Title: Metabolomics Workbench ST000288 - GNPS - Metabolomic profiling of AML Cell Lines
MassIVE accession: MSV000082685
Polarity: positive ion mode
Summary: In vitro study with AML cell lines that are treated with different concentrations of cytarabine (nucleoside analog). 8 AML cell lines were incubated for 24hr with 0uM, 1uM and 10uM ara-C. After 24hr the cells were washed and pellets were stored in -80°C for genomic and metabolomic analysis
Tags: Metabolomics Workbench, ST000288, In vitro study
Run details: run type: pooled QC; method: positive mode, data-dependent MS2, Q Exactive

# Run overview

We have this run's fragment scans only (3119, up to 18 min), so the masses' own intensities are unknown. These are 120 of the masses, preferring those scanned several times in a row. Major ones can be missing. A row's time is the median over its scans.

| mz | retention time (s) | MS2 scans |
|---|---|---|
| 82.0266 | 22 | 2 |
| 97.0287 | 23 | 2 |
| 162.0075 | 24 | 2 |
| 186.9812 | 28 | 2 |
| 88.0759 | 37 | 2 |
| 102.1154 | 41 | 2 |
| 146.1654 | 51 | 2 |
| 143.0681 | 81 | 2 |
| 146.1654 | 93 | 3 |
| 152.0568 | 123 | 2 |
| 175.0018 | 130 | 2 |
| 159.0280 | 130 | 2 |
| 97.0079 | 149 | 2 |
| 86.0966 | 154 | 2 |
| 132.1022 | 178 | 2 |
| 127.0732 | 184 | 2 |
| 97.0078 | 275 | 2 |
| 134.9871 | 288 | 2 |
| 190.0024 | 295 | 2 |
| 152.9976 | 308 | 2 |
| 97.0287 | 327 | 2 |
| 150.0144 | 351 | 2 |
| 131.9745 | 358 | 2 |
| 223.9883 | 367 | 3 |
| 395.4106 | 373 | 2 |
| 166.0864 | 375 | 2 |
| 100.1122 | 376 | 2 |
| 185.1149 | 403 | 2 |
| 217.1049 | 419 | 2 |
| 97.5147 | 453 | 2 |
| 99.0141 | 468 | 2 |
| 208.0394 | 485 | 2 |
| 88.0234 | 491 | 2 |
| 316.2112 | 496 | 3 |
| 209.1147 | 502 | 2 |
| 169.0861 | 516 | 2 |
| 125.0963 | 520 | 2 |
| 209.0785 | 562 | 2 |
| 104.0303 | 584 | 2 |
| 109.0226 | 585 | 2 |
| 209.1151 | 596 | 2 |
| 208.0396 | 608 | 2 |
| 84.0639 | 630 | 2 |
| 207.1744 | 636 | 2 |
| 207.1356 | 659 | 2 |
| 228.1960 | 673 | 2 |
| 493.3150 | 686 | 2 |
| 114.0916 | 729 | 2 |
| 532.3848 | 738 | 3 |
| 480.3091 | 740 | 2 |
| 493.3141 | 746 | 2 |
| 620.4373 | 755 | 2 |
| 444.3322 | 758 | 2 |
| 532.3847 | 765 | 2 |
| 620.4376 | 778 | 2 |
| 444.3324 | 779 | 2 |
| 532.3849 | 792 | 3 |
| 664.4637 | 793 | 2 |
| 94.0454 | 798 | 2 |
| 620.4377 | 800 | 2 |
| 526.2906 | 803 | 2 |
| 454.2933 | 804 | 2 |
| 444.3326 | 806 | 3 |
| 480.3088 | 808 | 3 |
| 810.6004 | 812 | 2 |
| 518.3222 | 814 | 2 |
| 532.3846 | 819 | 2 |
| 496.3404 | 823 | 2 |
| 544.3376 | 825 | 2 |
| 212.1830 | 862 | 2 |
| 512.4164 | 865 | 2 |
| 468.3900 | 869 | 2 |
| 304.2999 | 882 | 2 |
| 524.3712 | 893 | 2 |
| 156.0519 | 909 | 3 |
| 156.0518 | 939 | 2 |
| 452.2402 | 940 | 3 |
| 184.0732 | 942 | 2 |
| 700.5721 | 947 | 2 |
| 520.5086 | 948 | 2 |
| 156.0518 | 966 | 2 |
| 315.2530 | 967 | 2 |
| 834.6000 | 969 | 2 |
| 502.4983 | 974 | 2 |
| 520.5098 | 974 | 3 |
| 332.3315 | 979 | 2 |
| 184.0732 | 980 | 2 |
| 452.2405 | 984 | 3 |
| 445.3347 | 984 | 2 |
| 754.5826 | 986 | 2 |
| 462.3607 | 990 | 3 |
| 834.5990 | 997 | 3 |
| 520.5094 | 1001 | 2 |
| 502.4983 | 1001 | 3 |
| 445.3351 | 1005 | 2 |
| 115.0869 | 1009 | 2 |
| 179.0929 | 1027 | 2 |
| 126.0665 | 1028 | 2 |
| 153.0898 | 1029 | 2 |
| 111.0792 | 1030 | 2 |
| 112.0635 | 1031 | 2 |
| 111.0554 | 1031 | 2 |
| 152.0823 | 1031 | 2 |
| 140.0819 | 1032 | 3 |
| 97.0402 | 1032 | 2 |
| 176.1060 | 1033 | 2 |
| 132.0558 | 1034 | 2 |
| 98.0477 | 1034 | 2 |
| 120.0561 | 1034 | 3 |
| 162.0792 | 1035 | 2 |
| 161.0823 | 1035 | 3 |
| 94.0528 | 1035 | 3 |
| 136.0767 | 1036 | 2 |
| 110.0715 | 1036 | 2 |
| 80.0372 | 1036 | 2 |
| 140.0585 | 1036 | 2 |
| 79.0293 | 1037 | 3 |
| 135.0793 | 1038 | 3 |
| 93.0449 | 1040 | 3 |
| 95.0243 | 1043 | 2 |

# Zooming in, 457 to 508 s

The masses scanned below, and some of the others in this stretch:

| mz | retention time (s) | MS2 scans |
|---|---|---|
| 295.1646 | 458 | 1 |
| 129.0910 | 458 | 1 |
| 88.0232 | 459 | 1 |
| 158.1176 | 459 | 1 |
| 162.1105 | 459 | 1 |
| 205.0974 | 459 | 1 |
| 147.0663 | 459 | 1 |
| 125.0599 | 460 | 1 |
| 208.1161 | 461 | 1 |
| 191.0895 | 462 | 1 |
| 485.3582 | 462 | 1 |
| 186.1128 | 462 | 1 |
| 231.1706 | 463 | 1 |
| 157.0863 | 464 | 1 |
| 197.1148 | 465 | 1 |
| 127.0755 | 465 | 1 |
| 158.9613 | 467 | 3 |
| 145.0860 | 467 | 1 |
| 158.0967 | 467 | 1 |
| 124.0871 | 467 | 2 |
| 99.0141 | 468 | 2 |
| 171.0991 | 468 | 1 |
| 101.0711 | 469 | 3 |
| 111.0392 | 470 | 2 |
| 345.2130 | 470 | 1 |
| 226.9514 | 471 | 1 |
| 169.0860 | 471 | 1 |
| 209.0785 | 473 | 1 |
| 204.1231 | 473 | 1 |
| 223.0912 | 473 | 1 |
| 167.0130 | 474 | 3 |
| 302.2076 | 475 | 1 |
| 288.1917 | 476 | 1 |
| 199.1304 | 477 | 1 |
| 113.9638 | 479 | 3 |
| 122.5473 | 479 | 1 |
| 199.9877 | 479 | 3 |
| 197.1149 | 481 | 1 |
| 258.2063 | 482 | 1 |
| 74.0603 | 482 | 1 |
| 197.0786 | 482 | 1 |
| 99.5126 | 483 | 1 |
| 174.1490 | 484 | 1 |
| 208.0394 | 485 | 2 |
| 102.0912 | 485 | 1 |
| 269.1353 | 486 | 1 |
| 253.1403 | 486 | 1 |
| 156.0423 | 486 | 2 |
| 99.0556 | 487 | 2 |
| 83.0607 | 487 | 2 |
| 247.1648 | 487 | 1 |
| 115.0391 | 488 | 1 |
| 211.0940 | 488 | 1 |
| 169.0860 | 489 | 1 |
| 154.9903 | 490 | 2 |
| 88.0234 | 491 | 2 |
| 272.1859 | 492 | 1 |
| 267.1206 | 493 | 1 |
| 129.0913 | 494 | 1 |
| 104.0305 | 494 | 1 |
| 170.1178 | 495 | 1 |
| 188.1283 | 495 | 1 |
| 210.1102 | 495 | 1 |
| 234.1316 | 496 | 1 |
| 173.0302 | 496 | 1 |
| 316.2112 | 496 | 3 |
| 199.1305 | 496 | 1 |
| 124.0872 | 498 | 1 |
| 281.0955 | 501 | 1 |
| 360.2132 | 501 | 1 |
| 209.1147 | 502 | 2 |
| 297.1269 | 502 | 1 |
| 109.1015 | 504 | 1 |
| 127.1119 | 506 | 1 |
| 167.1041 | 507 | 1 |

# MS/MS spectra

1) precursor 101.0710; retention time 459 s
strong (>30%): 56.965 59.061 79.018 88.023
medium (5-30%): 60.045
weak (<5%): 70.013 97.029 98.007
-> Tentative composition C4H9N2O+. This ion alone may not settle the call. Much of the strong signal is not assigned to this ion.

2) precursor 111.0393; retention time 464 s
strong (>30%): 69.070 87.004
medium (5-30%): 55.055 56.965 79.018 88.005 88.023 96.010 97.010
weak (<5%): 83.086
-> No annotation.

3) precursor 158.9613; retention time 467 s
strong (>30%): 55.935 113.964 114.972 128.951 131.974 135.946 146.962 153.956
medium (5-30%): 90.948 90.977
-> Likely salt cluster ion. Estimated probability 0.80.

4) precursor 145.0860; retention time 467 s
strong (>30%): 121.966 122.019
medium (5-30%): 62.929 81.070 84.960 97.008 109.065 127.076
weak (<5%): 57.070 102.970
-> Tentative composition C7H13O3+. Much of the strong signal is not assigned to this ion.

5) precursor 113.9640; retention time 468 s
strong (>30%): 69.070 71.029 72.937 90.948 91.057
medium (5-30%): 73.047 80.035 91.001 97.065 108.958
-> Probably not a sample metabolite as such: iron adduct ion, FeC2H4NO+. A better scan would help confirm this. Estimated probability 0.95.

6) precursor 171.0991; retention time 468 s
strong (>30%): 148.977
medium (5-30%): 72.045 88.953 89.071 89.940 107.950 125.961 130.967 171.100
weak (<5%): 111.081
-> Unassigned.

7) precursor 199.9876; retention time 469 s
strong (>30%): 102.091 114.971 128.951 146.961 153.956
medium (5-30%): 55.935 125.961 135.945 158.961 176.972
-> Likely inorganic or metal-containing ion. Estimated probability 0.80.

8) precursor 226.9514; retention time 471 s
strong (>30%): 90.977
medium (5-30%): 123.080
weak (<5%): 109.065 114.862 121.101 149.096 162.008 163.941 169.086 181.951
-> Likely salt cluster ion. Estimated probability 0.80.

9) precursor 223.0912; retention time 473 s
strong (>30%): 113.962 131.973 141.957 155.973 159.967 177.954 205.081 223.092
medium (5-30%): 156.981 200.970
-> Precursor loses H2O to 205.081.

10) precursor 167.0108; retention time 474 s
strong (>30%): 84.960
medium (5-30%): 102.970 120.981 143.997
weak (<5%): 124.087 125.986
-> Probably not a sample metabolite as such: calcium adduct ion, CaC3H8N2O2Na+. Estimated probability 0.86.

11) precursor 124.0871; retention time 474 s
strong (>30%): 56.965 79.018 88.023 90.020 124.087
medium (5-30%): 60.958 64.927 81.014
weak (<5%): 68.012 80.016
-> Tentative composition C6H10N3+. This ion alone may not settle the call. Much of the strong signal is not assigned to this ion.

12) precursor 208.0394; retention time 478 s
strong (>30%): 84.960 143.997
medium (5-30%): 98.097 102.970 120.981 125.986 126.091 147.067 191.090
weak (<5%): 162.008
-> Probably not a sample metabolite as such: calcium adduct ion, CaC7H10N3O2+. Estimated probability 0.80.

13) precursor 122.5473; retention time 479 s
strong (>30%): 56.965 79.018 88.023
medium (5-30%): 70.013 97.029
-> No confident match or formula.

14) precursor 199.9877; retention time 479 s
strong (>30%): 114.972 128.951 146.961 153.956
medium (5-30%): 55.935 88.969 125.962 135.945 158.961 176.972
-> Likely inorganic or metal-containing ion. Estimated probability 0.80.

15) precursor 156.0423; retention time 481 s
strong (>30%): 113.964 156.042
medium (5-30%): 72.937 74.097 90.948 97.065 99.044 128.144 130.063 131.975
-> Unknown.

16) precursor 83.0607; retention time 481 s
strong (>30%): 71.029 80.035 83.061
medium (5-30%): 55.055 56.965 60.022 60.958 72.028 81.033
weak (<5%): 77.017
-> C4H7N2+; most likely C4H6N2 as [M+H]+. No structure assigned. Much of the strong signal is not assigned to this ion.

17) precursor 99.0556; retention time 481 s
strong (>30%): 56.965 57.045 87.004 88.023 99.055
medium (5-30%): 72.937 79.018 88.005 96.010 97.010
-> Precursor loses C2H2O to 57.045.

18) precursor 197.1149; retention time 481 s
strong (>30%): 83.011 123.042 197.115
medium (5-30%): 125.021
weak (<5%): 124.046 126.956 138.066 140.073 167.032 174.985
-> Tentative formulas, best first: C9H18NaO3+, score 0.11.

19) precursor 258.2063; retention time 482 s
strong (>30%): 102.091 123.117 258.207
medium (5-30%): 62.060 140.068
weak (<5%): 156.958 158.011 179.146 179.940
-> C14H28NO3+; most likely C14H27NO3 as [M+H]+. No structure assigned. Estimated probability 0.75.
Peaks:
- 62.060 C2H8NO+
- 102.091 C5H12NO+
- 123.117 C9H15+
- 258.207 C14H28NO3+ precursor
Chance of each structure for C14H27NO3 [M+H]+:
- CCC(=O)OC1CC(C)(C)N(CCO)C(C)(C)C1 (in silico) 6%
- CCOC(=O)C1CC(C)(C)N(CCO)C(C)(C)C1 6%
- none of these 88%

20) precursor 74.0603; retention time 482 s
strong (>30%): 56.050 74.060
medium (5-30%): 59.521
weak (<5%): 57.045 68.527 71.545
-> C3H8NO+; most likely C3H7NO as [M+H]+. No structure assigned. Estimated probability 0.94.
Peaks:
- 56.050 C3H6N+ (loss of H2O)
- 74.060 C3H8NO+ precursor
Chance of each structure for C3H7NO [M+H]+:
- Aminoacetone, CC(=O)CN 24%
- Acetone oxime, CC(C)=NO 6%
- N-Methylacetamide, CNC(C)=O 3%
- 3-Aminopropanal, NCCC=O 3%
- none of these 64%

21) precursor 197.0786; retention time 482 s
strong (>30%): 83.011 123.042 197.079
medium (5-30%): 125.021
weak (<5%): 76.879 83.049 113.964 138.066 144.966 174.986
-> Tentative composition C8H14NaO4+. Estimated probability 0.71.
Peaks:
- 83.011 C2H4NaO2+
- 123.042 C5H8NaO2+ (loss of C3H6O2)
- 125.021 C4H6NaO3+ (loss of C4H8O)
- 197.079 C8H14NaO4+ precursor

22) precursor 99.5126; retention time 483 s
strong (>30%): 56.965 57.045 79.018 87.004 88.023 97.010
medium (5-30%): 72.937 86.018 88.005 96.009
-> No annotation.

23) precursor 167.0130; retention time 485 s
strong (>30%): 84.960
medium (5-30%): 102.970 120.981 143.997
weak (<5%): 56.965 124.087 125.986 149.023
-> Likely inorganic or metal-containing ion. Estimated probability 0.80.

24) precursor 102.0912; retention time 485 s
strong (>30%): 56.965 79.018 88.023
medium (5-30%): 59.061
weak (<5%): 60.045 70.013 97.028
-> Tentative composition C5H12NO+. The call may need more than this one scan. Much of the strong signal is not assigned to this ion.

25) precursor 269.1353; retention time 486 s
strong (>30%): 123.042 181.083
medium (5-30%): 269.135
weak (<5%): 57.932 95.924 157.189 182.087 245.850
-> Tentative composition C12H22NaO5+. Estimated probability 0.67.
Peaks:
- 123.042 C5H8NaO2+
- 181.083 C8H14NaO3+ (loss of C4H8O2)
- 269.135 C12H22NaO5+ precursor

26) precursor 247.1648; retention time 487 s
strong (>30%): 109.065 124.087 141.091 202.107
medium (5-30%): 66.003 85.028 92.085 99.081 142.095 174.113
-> Possibly a dimer of the ion at 124.087. Precursor loses C2H7N to 202.107.

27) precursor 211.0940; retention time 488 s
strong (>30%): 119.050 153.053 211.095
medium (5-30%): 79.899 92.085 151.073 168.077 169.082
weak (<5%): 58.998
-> Tentative composition C9H16NaO4+. Estimated probability 0.83.
Peaks:
- 119.050 C8H7O+
- 151.073 C7H12NaO2+ (loss of C2H4O2)
- 153.053 C6H10NaO3+ (loss of C3H6O)
- 211.095 C9H16NaO4+ precursor

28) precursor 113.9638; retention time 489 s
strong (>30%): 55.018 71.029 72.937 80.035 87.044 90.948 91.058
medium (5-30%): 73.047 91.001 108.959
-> Probably not a sample metabolite as such: iron adduct ion, FeC2H4NO+. A better scan would help confirm this. Estimated probability 0.95.

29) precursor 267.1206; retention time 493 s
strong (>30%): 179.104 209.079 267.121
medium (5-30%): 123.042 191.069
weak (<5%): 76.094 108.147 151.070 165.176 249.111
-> C12H20NaO5+; most likely C12H20O5 as [M+Na]+. No structure assigned. Estimated probability 0.89.
Peaks:
- 123.042 C5H8NaO2+
- 179.104 C9H16NaO2+ (loss of C3H4O3)
- 191.069 C9H12NaO3+ (loss of C3H8O2)
- 209.079 C9H14NaO4+ (loss of C3H6O)
- 249.111 C12H18NaO4+ (loss of H2O)
- 267.121 C12H20NaO5+ precursor

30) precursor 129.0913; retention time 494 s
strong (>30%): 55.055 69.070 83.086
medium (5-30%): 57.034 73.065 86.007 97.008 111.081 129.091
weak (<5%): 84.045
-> C7H13O2+; most likely C7H12O2 as [M+H]+. No structure assigned. Estimated probability 0.92.
Peaks:
- 55.055 C4H7+ (loss of C3H6O2)
- 57.034 C3H5O+ (loss of C4H8O)
- 69.070 C5H9+ (loss of C2H4O2)
- 73.065 C4H9O+ (loss of C3H4O)
- 83.086 C6H11+ (loss of CH2O2)
- 111.081 C7H11O+ (loss of H2O)
- 129.091 C7H13O2+ precursor
Chance of each structure for C7H12O2 [M+H]+:
- CCC1CCCC(=O)O1 4%
- 4-butan-2-yloxetan-2-one, CCC(C)C1CC(=O)O1 4%
- CC1CCC(=O)OC1C 4%
- none of these 88%

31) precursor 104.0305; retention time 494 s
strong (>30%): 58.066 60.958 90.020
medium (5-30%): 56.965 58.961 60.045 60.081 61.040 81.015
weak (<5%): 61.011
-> Not annotated.

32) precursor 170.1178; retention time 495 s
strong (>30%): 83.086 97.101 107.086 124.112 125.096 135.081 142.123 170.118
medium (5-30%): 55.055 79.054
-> The ion is C9H16NO2+. Estimated probability 1.00.
Peaks:
- 55.055 C4H7+
- 79.054 C6H7+ (loss of C3H9NO2)
- 83.086 C6H11+ (loss of C3H5NO2)
- 97.101 C7H13+ (loss of C2H3NO2)
- 107.086 C8H11+ (loss of CH5NO2)
- 124.112 C8H14N+ (loss of CH2O2)
- 125.096 C8H13O+ (loss of CH3NO)
- 135.081 C9H11O+ (loss of H2O + NH3)
- 142.123 C8H16NO+ (loss of CO)
- 170.118 C9H16NO2+ precursor

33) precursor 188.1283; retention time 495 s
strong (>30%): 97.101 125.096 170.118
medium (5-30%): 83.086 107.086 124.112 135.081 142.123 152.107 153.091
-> [M+H]+ of C9H17NO3; best candidate, uncertain: 9-amino-9-oxononanoic acid, NC(=O)CCCCCCCC(=O)O. Estimated probability 0.53.
Peaks:
- 83.086 C6H11+
- 97.101 C7H13+ (loss of C2H5NO3)
- 107.086 C8H11+
- 124.112 C8H14N+ (loss of CH2O2 + H2O)
- 125.096 C8H13O+ (loss of CH5NO2)
- 135.081 C9H11O+ (loss of 2 H2O + NH3)
- 142.123 C8H16NO+ (loss of CH2O2)
- 152.107 C9H14NO+ (loss of 2 H2O)
- 153.091 C9H13O2+ (loss of H2O + NH3)
- 170.118 C9H16NO2+ (loss of H2O)
Chance of each structure for C9H17NO3 [M+H]+:
- 9-amino-9-oxononanoic acid, NC(=O)CCCCCCCC(=O)O 53%
- 8-amino-7-oxononanoic acid, CC(N)C(=O)CCCCCC(=O)O 7%
- 8-amino-2-methyl-8-oxooctanoic acid, CC(CCCCCC(N)=O)C(=O)O 5%
- none of these 35%

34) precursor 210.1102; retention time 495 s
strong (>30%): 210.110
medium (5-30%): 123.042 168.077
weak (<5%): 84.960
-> Elutes with scan 33, and together they fit one molecule, C9H17NO3, as [M+H]+ there and [M+Na]+ here. So this ion is probably C9H17NNaO3+.

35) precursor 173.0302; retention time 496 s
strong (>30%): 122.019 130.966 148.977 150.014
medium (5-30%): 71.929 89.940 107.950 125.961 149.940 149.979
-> Likely inorganic or metal-containing ion. Estimated probability 0.80.

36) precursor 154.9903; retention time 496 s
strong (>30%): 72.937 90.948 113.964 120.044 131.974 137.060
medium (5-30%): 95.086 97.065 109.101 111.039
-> Likely inorganic or metal-containing ion. Estimated probability 0.80.

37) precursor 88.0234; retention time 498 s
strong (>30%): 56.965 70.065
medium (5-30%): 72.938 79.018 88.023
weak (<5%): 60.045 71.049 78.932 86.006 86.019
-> No annotation.

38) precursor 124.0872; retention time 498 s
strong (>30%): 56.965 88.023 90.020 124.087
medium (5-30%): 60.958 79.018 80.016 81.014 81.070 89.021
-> Tentative composition C6H10N3+. The call may need more than this one scan. Much of the strong signal is not assigned to this ion.

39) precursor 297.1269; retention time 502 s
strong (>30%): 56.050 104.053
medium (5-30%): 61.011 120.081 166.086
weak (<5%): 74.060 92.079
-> [M+H]+ of H-Met-Phe-OH (C14H20N2O3S); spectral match. CSCCC(N)C(=O)NC(Cc1ccccc1)C(=O)O.
Peaks:
- 56.050 C3H6N+
- 61.011 C2H5S+
- 74.060 C3H8NO+
- 104.053 C4H10NS+ (piece *C(N)CCSC)
- 120.081 C8H10N+ phenylalanine immonium
- 166.086 C9H12NO2+ (piece *NC(Cc1ccccc1)C(=O)O)

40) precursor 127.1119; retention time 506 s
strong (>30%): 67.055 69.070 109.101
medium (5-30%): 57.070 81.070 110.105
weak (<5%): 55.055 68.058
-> C8H15O+; most likely C8H14O as [M+H]+. No structure assigned. Estimated probability 0.82.
Peaks:
- 57.070 C4H9+ (loss of C4H6O)
- 67.055 C5H7+ (loss of C3H8O)
- 69.070 C5H9+ (loss of C3H6O)
- 81.070 C6H9+ (loss of C2H6O)
- 109.101 C8H13+ (loss of H2O)

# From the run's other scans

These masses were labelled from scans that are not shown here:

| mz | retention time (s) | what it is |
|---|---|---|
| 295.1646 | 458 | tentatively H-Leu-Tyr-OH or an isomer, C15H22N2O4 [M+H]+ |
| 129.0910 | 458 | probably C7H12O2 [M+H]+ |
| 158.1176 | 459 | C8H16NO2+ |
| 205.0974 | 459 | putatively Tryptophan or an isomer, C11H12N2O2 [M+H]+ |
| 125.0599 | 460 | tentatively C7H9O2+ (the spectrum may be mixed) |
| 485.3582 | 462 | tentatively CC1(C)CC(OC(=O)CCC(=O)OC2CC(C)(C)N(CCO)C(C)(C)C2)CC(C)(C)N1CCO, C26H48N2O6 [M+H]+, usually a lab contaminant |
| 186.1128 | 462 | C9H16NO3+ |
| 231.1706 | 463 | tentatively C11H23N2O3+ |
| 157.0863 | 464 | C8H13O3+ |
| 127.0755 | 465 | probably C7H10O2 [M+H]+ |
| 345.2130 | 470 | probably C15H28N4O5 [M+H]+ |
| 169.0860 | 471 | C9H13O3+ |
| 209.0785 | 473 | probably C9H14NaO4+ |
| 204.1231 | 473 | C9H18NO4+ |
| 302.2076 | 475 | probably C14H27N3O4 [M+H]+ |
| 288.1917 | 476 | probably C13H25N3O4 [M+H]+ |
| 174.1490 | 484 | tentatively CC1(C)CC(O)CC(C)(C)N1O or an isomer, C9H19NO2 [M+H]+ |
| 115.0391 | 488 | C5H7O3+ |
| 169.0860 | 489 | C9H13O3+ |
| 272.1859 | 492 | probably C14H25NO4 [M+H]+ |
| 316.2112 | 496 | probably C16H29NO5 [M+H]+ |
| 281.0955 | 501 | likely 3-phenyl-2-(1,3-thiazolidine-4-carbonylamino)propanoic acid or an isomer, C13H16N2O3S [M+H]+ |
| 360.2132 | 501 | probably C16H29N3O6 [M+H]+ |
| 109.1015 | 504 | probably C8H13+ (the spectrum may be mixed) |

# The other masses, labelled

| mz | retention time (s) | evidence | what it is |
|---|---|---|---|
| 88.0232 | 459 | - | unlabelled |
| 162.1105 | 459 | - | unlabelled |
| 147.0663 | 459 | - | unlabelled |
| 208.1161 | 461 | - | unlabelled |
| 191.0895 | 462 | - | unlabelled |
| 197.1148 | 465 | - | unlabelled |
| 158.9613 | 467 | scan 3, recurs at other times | probably a salt cluster ion (perhaps background, or a peak's tail) |
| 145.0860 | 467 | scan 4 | tentatively C7H13O3+ (the spectrum may be mixed) |
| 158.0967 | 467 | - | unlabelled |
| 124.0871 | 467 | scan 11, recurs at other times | tentatively C6H10N3+ (the spectrum may be mixed) (perhaps background, or a peak's tail) |
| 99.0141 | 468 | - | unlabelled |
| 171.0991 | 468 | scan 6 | unlabelled |
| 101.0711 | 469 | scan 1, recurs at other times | tentatively C4H9N2O+ (the spectrum may be mixed) (perhaps background, or a peak's tail) |
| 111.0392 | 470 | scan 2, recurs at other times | unlabelled (perhaps background, or a peak's tail) |
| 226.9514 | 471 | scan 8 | probably a salt cluster ion |
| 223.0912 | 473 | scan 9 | unlabelled |
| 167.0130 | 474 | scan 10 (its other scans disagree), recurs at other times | probably a calcium adduct ion (perhaps background, or a peak's tail) |
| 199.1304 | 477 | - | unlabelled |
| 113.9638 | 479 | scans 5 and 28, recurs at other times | probably an iron adduct ion (perhaps background, or a peak's tail) |
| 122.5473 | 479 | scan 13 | unlabelled |
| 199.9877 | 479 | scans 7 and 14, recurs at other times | probably an inorganic or metal-containing ion (perhaps background, or a peak's tail) |
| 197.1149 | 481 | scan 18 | unlabelled |
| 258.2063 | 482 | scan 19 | probably C14H27NO3 [M+H]+ |
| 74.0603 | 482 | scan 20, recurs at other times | probably C3H7NO [M+H]+ (perhaps background, or a peak's tail) |
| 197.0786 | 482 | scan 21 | tentatively C8H14NaO4+ |
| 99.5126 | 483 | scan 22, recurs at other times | unlabelled (perhaps background, or a peak's tail) |
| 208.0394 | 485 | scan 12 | probably a calcium adduct ion |
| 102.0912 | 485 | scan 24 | tentatively C5H12NO+ (the spectrum may be mixed) |
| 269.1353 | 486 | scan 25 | tentatively C12H22NaO5+ |
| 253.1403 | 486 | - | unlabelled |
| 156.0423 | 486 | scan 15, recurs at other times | unlabelled (perhaps background, or a peak's tail) |
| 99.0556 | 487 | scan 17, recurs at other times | unlabelled (perhaps background, or a peak's tail) |
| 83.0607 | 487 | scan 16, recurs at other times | probably C4H6N2 [M+H]+ (the spectrum may be mixed) (perhaps background, or a peak's tail) |
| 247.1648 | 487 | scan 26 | unlabelled |
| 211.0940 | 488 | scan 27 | tentatively C9H16NaO4+ |
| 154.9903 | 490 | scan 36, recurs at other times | probably an inorganic or metal-containing ion (perhaps background, or a peak's tail) |
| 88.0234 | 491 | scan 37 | unlabelled |
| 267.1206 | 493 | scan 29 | probably C12H20O5 [M+Na]+ |
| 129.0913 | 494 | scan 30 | probably C7H12O2 [M+H]+ |
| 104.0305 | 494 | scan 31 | unlabelled |
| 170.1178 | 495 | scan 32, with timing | probably [M+H-H2O]+ of the molecule that gives 188.1283 (tentatively 9-amino-9-oxononanoic acid) |
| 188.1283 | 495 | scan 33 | tentatively 9-amino-9-oxononanoic acid, C9H17NO3 [M+H]+ |
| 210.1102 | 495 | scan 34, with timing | probably [M+Na]+ of the molecule that gives 188.1283 (tentatively 9-amino-9-oxononanoic acid) |
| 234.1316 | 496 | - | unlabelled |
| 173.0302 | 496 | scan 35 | probably an inorganic or metal-containing ion |
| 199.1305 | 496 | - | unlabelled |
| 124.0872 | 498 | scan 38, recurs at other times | tentatively C6H10N3+ (the spectrum may be mixed) (perhaps background, or a peak's tail) |
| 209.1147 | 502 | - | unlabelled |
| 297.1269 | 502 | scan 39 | putatively H-Met-Phe-OH, C14H20N2O3S [M+H]+ |
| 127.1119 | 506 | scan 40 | probably C8H14O [M+H]+ |
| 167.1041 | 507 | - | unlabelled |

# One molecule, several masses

- At 495 s, 3 masses probably come from one molecule, tentatively 9-amino-9-oxononanoic acid (C9H17NO3): 188.1283 [M+H]+, 210.1102 [M+Na]+ and 170.1178 [M+H-H2O]+.